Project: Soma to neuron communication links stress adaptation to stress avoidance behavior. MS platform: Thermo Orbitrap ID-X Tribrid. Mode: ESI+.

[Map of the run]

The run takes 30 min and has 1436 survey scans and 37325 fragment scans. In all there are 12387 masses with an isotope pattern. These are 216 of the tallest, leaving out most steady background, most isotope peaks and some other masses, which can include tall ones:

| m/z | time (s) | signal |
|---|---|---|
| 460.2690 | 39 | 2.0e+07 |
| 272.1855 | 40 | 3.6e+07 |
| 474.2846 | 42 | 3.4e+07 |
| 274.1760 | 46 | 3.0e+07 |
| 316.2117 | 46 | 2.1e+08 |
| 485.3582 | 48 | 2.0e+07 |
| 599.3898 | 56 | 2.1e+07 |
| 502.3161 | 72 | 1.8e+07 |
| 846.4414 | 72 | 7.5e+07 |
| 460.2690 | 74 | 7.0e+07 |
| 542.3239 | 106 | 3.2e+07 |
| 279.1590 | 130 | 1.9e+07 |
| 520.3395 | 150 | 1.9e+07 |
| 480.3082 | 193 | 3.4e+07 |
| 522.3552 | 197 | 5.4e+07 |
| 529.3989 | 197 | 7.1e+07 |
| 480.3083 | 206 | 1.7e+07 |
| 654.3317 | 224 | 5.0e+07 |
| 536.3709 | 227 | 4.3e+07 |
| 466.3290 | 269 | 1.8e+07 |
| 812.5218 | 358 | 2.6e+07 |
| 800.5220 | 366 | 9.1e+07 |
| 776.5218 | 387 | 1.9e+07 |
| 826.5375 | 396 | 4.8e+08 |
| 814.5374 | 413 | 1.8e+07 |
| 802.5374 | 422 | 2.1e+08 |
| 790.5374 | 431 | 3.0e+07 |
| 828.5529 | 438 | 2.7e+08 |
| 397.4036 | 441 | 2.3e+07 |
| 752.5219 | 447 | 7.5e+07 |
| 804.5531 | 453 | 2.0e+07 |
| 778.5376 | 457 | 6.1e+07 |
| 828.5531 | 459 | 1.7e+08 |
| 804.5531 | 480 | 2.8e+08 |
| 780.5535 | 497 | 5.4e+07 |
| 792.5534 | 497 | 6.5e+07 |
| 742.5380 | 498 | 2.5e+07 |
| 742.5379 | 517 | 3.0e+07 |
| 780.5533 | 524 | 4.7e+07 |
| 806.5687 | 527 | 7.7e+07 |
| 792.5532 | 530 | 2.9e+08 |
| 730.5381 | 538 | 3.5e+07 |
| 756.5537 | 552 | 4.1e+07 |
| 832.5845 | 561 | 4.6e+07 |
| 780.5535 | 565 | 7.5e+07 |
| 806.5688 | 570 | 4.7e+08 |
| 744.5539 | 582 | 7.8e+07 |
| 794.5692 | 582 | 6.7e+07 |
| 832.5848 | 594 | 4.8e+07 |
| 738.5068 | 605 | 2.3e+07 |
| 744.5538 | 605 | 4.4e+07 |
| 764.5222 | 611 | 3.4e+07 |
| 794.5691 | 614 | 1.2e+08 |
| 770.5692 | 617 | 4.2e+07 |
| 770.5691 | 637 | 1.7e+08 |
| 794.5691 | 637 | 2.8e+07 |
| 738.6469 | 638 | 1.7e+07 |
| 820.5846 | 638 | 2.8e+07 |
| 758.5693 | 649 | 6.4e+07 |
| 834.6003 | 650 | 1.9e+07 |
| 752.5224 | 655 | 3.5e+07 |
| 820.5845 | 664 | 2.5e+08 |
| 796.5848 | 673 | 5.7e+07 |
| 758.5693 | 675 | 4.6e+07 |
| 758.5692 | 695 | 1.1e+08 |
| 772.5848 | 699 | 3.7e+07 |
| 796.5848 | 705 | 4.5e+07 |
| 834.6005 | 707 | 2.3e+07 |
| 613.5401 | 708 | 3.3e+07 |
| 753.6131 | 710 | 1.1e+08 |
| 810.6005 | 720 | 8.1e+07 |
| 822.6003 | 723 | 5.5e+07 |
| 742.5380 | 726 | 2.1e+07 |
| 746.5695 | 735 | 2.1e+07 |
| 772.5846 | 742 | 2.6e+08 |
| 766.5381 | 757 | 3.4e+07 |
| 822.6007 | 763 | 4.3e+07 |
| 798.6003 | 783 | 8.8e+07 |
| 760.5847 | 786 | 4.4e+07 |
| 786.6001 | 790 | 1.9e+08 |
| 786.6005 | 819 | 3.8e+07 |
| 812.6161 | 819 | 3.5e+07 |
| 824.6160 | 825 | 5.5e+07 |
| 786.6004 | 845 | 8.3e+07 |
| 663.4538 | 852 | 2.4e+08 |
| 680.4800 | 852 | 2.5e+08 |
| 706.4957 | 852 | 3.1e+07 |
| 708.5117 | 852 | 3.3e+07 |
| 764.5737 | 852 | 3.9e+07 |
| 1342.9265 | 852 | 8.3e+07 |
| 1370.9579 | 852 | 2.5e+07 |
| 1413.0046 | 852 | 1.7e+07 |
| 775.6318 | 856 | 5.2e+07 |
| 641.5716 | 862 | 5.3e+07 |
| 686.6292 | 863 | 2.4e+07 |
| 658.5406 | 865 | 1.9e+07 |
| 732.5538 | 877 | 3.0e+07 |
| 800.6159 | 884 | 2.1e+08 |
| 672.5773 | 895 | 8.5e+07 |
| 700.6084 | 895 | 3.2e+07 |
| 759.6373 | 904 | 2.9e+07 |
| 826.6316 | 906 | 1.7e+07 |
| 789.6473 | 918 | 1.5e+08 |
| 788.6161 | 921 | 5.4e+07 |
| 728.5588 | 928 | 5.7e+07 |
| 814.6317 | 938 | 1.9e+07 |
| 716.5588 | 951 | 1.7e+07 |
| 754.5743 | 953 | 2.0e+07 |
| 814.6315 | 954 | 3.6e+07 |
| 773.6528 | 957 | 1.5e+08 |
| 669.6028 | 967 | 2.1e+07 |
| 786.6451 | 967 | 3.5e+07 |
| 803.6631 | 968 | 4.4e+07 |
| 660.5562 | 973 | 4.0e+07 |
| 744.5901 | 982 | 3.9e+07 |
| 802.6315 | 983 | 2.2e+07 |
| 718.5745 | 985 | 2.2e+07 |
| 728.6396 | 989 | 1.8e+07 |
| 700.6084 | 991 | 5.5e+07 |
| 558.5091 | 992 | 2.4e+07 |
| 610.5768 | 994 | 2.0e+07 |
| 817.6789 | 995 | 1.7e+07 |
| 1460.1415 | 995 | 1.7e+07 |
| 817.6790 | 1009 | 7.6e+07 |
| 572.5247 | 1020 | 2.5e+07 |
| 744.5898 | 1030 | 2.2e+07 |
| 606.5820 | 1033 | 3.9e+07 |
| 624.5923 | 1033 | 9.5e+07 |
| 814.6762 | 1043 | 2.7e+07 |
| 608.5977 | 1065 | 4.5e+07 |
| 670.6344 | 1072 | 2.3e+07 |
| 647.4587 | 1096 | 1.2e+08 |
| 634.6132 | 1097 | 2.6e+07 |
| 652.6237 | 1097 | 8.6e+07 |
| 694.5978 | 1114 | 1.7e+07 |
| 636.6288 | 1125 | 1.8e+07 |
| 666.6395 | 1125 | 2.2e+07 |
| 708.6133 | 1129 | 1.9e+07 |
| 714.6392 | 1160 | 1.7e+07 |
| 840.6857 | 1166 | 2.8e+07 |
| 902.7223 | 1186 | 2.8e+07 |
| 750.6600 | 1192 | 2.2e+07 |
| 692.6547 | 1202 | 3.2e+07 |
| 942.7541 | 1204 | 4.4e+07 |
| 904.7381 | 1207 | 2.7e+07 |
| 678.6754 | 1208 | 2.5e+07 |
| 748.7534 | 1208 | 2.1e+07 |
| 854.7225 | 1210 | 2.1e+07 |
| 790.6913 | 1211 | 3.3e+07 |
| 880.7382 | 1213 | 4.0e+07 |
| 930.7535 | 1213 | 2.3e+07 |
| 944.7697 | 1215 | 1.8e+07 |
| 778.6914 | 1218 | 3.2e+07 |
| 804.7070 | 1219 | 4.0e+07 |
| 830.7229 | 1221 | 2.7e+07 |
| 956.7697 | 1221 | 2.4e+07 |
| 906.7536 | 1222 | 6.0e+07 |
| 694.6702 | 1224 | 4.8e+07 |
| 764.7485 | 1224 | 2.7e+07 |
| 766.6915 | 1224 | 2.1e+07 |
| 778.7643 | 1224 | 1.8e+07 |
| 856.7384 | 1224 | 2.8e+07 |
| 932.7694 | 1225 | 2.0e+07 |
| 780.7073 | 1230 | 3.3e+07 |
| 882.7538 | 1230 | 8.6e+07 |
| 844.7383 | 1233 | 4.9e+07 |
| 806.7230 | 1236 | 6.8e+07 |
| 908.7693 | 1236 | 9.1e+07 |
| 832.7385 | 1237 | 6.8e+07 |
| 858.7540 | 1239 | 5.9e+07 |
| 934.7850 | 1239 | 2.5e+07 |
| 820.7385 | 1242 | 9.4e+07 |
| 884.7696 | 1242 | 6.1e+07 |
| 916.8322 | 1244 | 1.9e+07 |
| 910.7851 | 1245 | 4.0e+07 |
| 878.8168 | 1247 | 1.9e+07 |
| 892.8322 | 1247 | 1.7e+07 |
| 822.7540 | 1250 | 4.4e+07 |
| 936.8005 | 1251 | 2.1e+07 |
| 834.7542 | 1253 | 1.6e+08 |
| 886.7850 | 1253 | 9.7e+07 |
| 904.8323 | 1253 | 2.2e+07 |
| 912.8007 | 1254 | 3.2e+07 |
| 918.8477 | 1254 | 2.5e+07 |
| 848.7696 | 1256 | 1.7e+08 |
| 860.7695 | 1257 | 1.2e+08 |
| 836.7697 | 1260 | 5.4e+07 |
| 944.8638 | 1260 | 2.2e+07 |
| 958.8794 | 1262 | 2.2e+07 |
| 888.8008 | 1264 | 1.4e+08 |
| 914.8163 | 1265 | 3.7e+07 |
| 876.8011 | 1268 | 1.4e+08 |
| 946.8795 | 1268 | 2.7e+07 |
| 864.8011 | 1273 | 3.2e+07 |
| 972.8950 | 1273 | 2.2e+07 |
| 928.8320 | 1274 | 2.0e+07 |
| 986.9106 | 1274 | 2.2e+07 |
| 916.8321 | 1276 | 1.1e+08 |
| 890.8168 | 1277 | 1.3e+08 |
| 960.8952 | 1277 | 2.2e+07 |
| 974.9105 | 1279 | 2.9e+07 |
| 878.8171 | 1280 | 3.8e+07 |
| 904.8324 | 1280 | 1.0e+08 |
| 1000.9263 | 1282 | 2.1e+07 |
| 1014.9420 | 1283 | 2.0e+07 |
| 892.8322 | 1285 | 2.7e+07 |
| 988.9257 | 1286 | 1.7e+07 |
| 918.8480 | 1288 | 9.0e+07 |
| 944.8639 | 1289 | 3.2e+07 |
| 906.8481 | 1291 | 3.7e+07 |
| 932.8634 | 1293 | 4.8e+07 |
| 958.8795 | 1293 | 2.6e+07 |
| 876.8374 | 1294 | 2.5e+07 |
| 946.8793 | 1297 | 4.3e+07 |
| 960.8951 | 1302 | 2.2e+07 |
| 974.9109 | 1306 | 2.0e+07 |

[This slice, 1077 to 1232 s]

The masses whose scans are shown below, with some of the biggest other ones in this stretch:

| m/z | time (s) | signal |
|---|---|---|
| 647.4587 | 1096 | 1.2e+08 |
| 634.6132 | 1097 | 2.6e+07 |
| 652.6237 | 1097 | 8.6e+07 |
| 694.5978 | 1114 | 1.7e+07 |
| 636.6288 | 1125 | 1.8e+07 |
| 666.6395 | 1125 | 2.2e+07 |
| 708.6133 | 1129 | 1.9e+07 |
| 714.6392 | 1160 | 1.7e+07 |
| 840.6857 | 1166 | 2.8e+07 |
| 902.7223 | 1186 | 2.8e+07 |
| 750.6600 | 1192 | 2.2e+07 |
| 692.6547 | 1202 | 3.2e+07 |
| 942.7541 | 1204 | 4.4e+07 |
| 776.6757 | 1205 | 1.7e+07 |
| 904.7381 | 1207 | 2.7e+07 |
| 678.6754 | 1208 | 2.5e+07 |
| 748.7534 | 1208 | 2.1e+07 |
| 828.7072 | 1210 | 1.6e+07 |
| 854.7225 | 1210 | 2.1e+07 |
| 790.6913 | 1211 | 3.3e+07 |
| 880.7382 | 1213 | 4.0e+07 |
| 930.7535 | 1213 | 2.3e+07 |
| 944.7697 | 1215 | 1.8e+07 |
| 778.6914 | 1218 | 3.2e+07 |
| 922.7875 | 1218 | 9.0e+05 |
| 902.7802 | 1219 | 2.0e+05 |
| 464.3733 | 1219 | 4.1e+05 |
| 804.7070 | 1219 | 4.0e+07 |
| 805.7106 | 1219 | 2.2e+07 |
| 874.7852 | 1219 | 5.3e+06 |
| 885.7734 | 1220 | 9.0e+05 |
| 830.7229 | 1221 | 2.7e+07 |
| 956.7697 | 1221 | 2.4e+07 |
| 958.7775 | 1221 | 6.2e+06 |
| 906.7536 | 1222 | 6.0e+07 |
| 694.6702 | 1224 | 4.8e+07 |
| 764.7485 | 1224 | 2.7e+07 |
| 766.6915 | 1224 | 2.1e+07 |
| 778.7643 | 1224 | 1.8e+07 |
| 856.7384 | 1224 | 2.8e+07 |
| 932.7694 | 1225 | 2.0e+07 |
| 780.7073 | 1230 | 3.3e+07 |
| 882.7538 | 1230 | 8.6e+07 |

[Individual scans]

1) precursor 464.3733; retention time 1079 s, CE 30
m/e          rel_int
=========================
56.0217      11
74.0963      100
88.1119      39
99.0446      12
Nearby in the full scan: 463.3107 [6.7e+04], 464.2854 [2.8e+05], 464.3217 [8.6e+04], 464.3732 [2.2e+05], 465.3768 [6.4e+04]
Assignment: Ion formula C28H50NO4+; adduct and structure open.
Peaks:
74.0963 = C4H12N+
88.1119 = C5H14N+
99.0446 = C5H7O2+

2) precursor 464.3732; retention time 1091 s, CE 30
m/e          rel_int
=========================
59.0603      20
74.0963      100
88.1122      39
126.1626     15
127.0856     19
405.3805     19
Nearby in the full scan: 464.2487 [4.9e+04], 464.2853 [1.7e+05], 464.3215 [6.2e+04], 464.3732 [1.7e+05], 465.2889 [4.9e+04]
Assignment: Ion formula C28H50NO4+; adduct and structure open. A better scan would help confirm this. The spectrum may be mixed.
Peaks:
74.0963 = C4H12N+
88.1122 = C5H14N+

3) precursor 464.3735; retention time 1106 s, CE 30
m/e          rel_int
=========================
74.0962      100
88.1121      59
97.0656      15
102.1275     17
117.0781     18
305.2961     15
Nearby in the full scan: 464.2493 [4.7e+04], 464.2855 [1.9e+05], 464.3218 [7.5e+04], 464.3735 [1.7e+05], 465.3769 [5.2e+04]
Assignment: Ion formula C28H50NO4+; adduct and structure open.
Peaks:
74.0962 = C4H12N+
88.1121 = C5H14N+
102.1275 = C6H16N+

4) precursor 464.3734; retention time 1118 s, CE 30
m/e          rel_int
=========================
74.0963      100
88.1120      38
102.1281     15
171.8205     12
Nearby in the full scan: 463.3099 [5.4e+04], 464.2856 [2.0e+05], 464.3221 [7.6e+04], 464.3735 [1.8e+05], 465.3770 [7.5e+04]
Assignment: Ion formula C28H50NO4+; adduct and structure open.
Peaks:
74.0963 = C4H12N+
88.1120 = C5H14N+
102.1281 = C6H16N+

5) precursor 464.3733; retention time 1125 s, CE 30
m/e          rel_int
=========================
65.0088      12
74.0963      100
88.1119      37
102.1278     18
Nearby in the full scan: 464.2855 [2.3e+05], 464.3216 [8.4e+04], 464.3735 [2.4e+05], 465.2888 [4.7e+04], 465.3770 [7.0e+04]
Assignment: Ion formula C28H50NO4+; adduct and structure open.
Peaks:
74.0963 = C4H12N+
88.1119 = C5H14N+
102.1278 = C6H16N+

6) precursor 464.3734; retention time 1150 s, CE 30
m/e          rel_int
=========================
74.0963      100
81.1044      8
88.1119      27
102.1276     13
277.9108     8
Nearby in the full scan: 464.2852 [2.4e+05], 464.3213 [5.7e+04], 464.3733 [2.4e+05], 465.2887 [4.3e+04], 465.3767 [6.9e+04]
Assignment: Ion formula C28H50NO4+; adduct and structure open.
Peaks:
74.0963 = C4H12N+
88.1119 = C5H14N+
102.1276 = C6H16N+

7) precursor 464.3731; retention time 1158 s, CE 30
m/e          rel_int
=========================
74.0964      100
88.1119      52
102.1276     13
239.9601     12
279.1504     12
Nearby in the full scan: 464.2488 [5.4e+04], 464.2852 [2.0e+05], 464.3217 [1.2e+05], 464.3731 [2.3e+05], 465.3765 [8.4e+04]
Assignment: Ion formula C28H50NO4+; adduct and structure open.
Peaks:
74.0964 = C4H12N+
88.1119 = C5H14N+
102.1276 = C6H16N+

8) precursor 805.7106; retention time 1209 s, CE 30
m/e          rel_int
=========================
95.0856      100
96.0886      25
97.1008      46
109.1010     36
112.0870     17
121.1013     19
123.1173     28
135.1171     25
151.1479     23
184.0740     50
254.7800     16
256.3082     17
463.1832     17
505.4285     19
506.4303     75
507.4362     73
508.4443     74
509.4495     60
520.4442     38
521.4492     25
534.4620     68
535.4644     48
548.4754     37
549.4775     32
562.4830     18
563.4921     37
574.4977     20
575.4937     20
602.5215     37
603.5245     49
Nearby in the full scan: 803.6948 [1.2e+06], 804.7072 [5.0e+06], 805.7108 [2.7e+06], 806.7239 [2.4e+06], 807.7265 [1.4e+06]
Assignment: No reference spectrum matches. No formula scored well. Low-mass fragments fit 151.1479 C11H19+, 121.1013 C9H13+, 112.0870 C5H10N3+, 109.1010 C8H13+, 97.1008 C7H13+, 95.0856 C7H11+.

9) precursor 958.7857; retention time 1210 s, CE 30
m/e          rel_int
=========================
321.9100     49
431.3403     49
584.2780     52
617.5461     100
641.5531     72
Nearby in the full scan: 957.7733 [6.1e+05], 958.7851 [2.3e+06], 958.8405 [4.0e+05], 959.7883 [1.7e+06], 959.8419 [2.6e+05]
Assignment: Best ion formula, uncertain: C62H104NO6+.

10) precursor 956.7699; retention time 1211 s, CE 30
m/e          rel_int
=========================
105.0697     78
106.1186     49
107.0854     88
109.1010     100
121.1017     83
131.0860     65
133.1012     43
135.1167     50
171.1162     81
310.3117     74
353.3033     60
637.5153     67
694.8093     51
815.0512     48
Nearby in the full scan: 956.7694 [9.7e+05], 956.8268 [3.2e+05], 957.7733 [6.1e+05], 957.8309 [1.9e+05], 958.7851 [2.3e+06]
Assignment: Best ion formula, uncertain: C62H102NO6+.
Peaks:
105.0697 = C8H9+
107.0854 = C8H11+
109.1010 = C8H13+
121.1017 = C9H13+
131.0860 = C10H11+
133.1012 = C10H13+
135.1167 = C10H15+
171.1162 = C13H15+
353.3033 = C22H41O3+

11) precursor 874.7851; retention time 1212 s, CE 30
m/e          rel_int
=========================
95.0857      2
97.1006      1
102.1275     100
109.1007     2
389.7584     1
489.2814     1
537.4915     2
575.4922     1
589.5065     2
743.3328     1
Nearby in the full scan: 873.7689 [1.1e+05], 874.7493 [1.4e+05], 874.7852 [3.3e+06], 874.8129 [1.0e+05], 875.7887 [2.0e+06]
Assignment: Ion formula C55H104NO6+; adduct and structure open.

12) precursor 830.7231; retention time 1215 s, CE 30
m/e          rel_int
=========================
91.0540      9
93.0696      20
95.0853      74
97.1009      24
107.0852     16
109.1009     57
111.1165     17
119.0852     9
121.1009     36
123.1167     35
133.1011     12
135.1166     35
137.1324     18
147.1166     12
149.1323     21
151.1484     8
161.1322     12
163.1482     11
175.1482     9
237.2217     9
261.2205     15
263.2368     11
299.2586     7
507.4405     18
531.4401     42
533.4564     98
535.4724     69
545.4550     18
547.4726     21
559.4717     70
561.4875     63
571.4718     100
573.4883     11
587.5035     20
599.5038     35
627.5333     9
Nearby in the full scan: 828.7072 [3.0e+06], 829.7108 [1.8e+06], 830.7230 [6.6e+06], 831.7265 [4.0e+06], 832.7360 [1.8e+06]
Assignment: [M+NH4]+ of TG 49:4, C52H92O6 (rule-based lipid annotation).
Peaks:
91.0540 = C7H7+
93.0696 = C7H9+
95.0853 = C7H11+
97.1009 = C7H13+
107.0852 = C8H11+
109.1009 = C8H13+
111.1165 = C8H15+
119.0852 = C9H11+
121.1009 = C9H13+
123.1167 = C9H15+
133.1011 = C10H13+
135.1166 = C10H15+
137.1324 = C10H17+
147.1166 = C11H15+
149.1323 = C11H17+
151.1484 = C11H19+
161.1322 = C12H17+
163.1482 = C12H19+
175.1482 = C13H19+
237.2217 = C16H29O+
261.2205 = C18H29O+
263.2368 = C18H31O+
507.4405 = C32H59O4+
531.4401 = C34H59O4+
533.4564 = C34H61O4+
535.4724 = C34H63O4+
545.4550 = C35H61O4+
547.4726 = C35H63O4+
559.4717 = C36H63O4+
561.4875 = C36H65O4+
571.4718 = C37H63O4+
573.4883 = C37H65O4+
587.5035 = C38H67O4+
599.5038 = C39H67O4+
627.5333 = C41H71O4+

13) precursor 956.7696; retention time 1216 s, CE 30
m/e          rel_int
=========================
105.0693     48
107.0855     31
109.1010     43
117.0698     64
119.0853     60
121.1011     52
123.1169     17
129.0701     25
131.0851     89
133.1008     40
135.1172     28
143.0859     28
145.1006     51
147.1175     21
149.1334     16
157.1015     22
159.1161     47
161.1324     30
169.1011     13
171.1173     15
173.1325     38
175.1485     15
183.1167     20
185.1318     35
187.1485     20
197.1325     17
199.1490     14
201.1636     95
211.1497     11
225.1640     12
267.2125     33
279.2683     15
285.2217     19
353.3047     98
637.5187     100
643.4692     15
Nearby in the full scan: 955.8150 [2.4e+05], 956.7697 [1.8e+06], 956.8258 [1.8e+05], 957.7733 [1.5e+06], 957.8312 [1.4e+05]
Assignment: triacylglycerol; TG 59:11; C62H98O6; [M+NH4]+.
Peaks:
105.0693 = C8H9+
107.0855 = C8H11+
109.1010 = C8H13+
117.0698 = C9H9+
119.0853 = C9H11+
121.1011 = C9H13+
123.1169 = C9H15+
129.0701 = C10H9+
131.0851 = C10H11+
133.1008 = C10H13+
135.1172 = C10H15+
143.0859 = C11H11+
145.1006 = C11H13+
147.1175 = C11H15+
157.1015 = C12H13+
159.1161 = C12H15+
161.1324 = C12H17+
169.1011 = C13H13+
171.1173 = C13H15+
173.1325 = C13H17+
175.1485 = C13H19+
183.1167 = C14H15+
185.1318 = C14H17+
187.1485 = C14H19+
197.1325 = C15H17+
201.1636 = C15H21+
225.1640 = C17H21+
279.2683 = C19H35O+
285.2217 = C20H29O+
353.3047 = C22H41O3+
637.5187 = C42H69O4+
643.4692 = C43H63O4+

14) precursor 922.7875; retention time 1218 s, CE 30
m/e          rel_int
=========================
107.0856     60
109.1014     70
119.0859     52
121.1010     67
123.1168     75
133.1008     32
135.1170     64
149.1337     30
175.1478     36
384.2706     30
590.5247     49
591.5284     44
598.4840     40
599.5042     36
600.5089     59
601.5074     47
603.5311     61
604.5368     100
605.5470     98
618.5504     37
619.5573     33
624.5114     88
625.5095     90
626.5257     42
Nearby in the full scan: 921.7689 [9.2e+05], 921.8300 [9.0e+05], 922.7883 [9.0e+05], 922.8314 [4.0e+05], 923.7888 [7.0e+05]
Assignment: Best ion formula, uncertain: C59H104NO6+. A better scan would help confirm this.
Peaks:
107.0856 = C8H11+
109.1014 = C8H13+
119.0859 = C9H11+
121.1010 = C9H13+
123.1168 = C9H15+
133.1008 = C10H13+
135.1170 = C10H15+
175.1478 = C13H19+
590.5247 = C38H70O4+•
600.5089 = C39H68O4+•
624.5114 = C41H68O4+•
626.5257 = C41H70O4+•

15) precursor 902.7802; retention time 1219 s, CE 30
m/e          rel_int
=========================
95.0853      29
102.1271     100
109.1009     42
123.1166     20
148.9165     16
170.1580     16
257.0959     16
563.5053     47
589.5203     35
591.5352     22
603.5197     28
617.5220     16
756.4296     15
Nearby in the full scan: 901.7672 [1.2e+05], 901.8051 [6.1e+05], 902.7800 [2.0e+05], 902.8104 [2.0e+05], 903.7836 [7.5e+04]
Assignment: Ion formula C56H104NO7+; adduct and structure open. A better scan would help confirm this. The spectrum may be mixed.
Peaks:
95.0853 = C7H11+
109.1009 = C8H13+
123.1166 = C9H15+
257.0959 = C19H13O+
591.5352 = C38H71O4+
603.5197 = C35H71O7+

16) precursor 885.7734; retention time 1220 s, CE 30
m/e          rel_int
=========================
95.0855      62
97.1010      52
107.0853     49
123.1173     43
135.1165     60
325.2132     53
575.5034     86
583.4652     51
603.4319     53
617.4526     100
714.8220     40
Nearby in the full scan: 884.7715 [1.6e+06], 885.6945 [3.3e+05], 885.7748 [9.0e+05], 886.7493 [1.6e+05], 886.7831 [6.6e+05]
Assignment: Ion formula C56H102NO6+; adduct and structure open. What was isolated is the M+1 isotope of that ion.

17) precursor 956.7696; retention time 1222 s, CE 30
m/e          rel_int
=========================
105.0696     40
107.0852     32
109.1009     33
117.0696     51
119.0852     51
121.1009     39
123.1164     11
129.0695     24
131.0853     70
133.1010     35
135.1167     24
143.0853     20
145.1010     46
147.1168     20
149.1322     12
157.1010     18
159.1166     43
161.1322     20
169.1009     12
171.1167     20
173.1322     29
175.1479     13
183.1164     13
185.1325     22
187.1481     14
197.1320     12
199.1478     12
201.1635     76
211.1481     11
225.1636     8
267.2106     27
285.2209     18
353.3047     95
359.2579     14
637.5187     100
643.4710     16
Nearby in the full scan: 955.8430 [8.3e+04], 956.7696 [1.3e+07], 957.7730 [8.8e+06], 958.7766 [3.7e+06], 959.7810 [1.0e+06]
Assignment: triacylglycerol; TG 59:11; C62H98O6; [M+NH4]+. Sum composition; the individual chains are not resolved.
Peaks:
105.0696 = C8H9+
107.0852 = C8H11+
109.1009 = C8H13+
117.0696 = C9H9+
119.0852 = C9H11+
121.1009 = C9H13+
123.1164 = C9H15+
129.0695 = C10H9+
131.0853 = C10H11+
133.1010 = C10H13+
135.1167 = C10H15+
143.0853 = C11H11+
145.1010 = C11H13+
147.1168 = C11H15+
149.1322 = C11H17+
157.1010 = C12H13+
159.1166 = C12H15+
161.1322 = C12H17+
169.1009 = C13H13+
171.1167 = C13H15+
173.1322 = C13H17+
175.1479 = C13H19+
183.1164 = C14H15+
185.1325 = C14H17+
187.1481 = C14H19+
197.1320 = C15H17+
199.1478 = C15H19+
201.1635 = C15H21+
211.1481 = C16H19+
225.1636 = C17H21+
267.2106 = C20H27+
285.2209 = C20H29O+
353.3047 = C22H41O3+
359.2579 = C23H35O3+
637.5187 = C42H69O4+
643.4710 = C43H63O4+

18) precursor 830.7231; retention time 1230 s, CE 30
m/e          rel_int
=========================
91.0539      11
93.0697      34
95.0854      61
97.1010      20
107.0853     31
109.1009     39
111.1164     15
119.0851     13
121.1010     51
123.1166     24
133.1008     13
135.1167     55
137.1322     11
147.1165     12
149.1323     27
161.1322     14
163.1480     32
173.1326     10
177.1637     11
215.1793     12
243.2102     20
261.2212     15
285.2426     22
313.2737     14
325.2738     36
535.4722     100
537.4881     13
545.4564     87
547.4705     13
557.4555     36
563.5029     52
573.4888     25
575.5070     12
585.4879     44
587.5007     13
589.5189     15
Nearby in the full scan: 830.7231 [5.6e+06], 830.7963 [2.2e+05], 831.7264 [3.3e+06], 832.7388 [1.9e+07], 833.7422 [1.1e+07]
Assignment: Ion C52H96NO6+, likely [M+NH4]+ of C52H92O6; structure open.
Peaks:
91.0539 = C7H7+
93.0697 = C7H9+
95.0854 = C7H11+
97.1010 = C7H13+
107.0853 = C8H11+
109.1009 = C8H13+
111.1164 = C8H15+
119.0851 = C9H11+
121.1010 = C9H13+
123.1166 = C9H15+
133.1008 = C10H13+
135.1167 = C10H15+
137.1322 = C10H17+
147.1165 = C11H15+
149.1323 = C11H17+
161.1322 = C12H17+
163.1480 = C12H19+
173.1326 = C13H17+
177.1637 = C13H21+
215.1793 = C16H23+
243.2102 = C18H27+
261.2212 = C18H29O+
285.2426 = C17H33O3+
313.2737 = C19H37O3+
325.2738 = C20H37O3+
535.4722 = C34H63O4+
537.4881 = C34H65O4+
545.4564 = C35H61O4+
547.4705 = C35H63O4+
557.4555 = C36H61O4+
563.5029 = C36H67O4+
585.4879 = C38H65O4+
587.5007 = C38H67O4+
589.5189 = C38H69O4+

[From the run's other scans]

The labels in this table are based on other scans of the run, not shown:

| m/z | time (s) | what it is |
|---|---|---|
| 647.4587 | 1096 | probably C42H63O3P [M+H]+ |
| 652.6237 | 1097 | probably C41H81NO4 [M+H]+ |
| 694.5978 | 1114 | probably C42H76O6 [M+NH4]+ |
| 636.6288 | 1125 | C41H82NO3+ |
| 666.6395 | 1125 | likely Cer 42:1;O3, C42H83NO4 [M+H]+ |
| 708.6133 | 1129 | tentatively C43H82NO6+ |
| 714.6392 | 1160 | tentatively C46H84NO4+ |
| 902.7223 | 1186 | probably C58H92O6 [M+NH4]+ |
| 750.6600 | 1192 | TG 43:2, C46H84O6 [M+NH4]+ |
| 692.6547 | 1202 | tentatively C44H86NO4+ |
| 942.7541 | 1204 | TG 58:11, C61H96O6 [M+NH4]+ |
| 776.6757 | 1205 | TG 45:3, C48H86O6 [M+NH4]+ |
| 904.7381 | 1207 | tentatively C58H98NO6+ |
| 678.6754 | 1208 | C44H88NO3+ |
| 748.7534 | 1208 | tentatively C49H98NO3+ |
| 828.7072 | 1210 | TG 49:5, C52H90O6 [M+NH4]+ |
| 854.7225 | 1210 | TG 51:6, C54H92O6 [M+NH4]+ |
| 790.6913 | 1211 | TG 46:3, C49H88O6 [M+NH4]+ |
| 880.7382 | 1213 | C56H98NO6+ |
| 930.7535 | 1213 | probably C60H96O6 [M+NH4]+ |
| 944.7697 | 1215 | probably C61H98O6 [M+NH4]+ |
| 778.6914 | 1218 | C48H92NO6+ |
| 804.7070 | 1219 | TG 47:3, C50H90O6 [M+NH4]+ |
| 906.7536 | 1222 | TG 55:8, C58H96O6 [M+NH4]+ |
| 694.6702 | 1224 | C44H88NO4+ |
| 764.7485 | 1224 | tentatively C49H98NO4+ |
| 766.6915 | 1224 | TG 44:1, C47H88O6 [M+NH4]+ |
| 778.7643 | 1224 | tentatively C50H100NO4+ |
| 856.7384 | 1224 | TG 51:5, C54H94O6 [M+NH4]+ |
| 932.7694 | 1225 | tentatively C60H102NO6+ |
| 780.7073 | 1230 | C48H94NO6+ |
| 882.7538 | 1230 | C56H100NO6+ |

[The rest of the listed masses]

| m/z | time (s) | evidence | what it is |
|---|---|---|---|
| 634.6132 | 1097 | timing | probably [M+H-H2O]+ of the molecule that gives 652.6237 (C41H81NO4) |
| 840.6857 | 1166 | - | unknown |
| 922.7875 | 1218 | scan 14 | tentatively C59H104NO6+ |
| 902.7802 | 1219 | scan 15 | probably C56H104NO7+ (the spectrum may be mixed) |
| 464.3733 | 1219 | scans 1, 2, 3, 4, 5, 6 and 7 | C28H50NO4+ |
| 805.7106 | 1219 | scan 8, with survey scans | probably an isotope peak of 804.7070 |
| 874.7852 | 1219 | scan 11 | C55H104NO6+ |
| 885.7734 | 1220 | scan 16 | perhaps an isotope peak of C56H102NO6+ |
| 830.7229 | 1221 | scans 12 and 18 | TG 49:4, C52H92O6 [M+NH4]+ |
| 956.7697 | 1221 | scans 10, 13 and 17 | TG 59:11, C62H98O6 [M+NH4]+ |
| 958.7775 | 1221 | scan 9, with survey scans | probably an isotope peak of 956.7697, and not the ion that its scan alone suggests |

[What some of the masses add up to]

- At 1097 s, 2 masses probably come from one molecule, C41H81NO4: 652.6237 [M+H]+ and 634.6132 [M+H-H2O]+.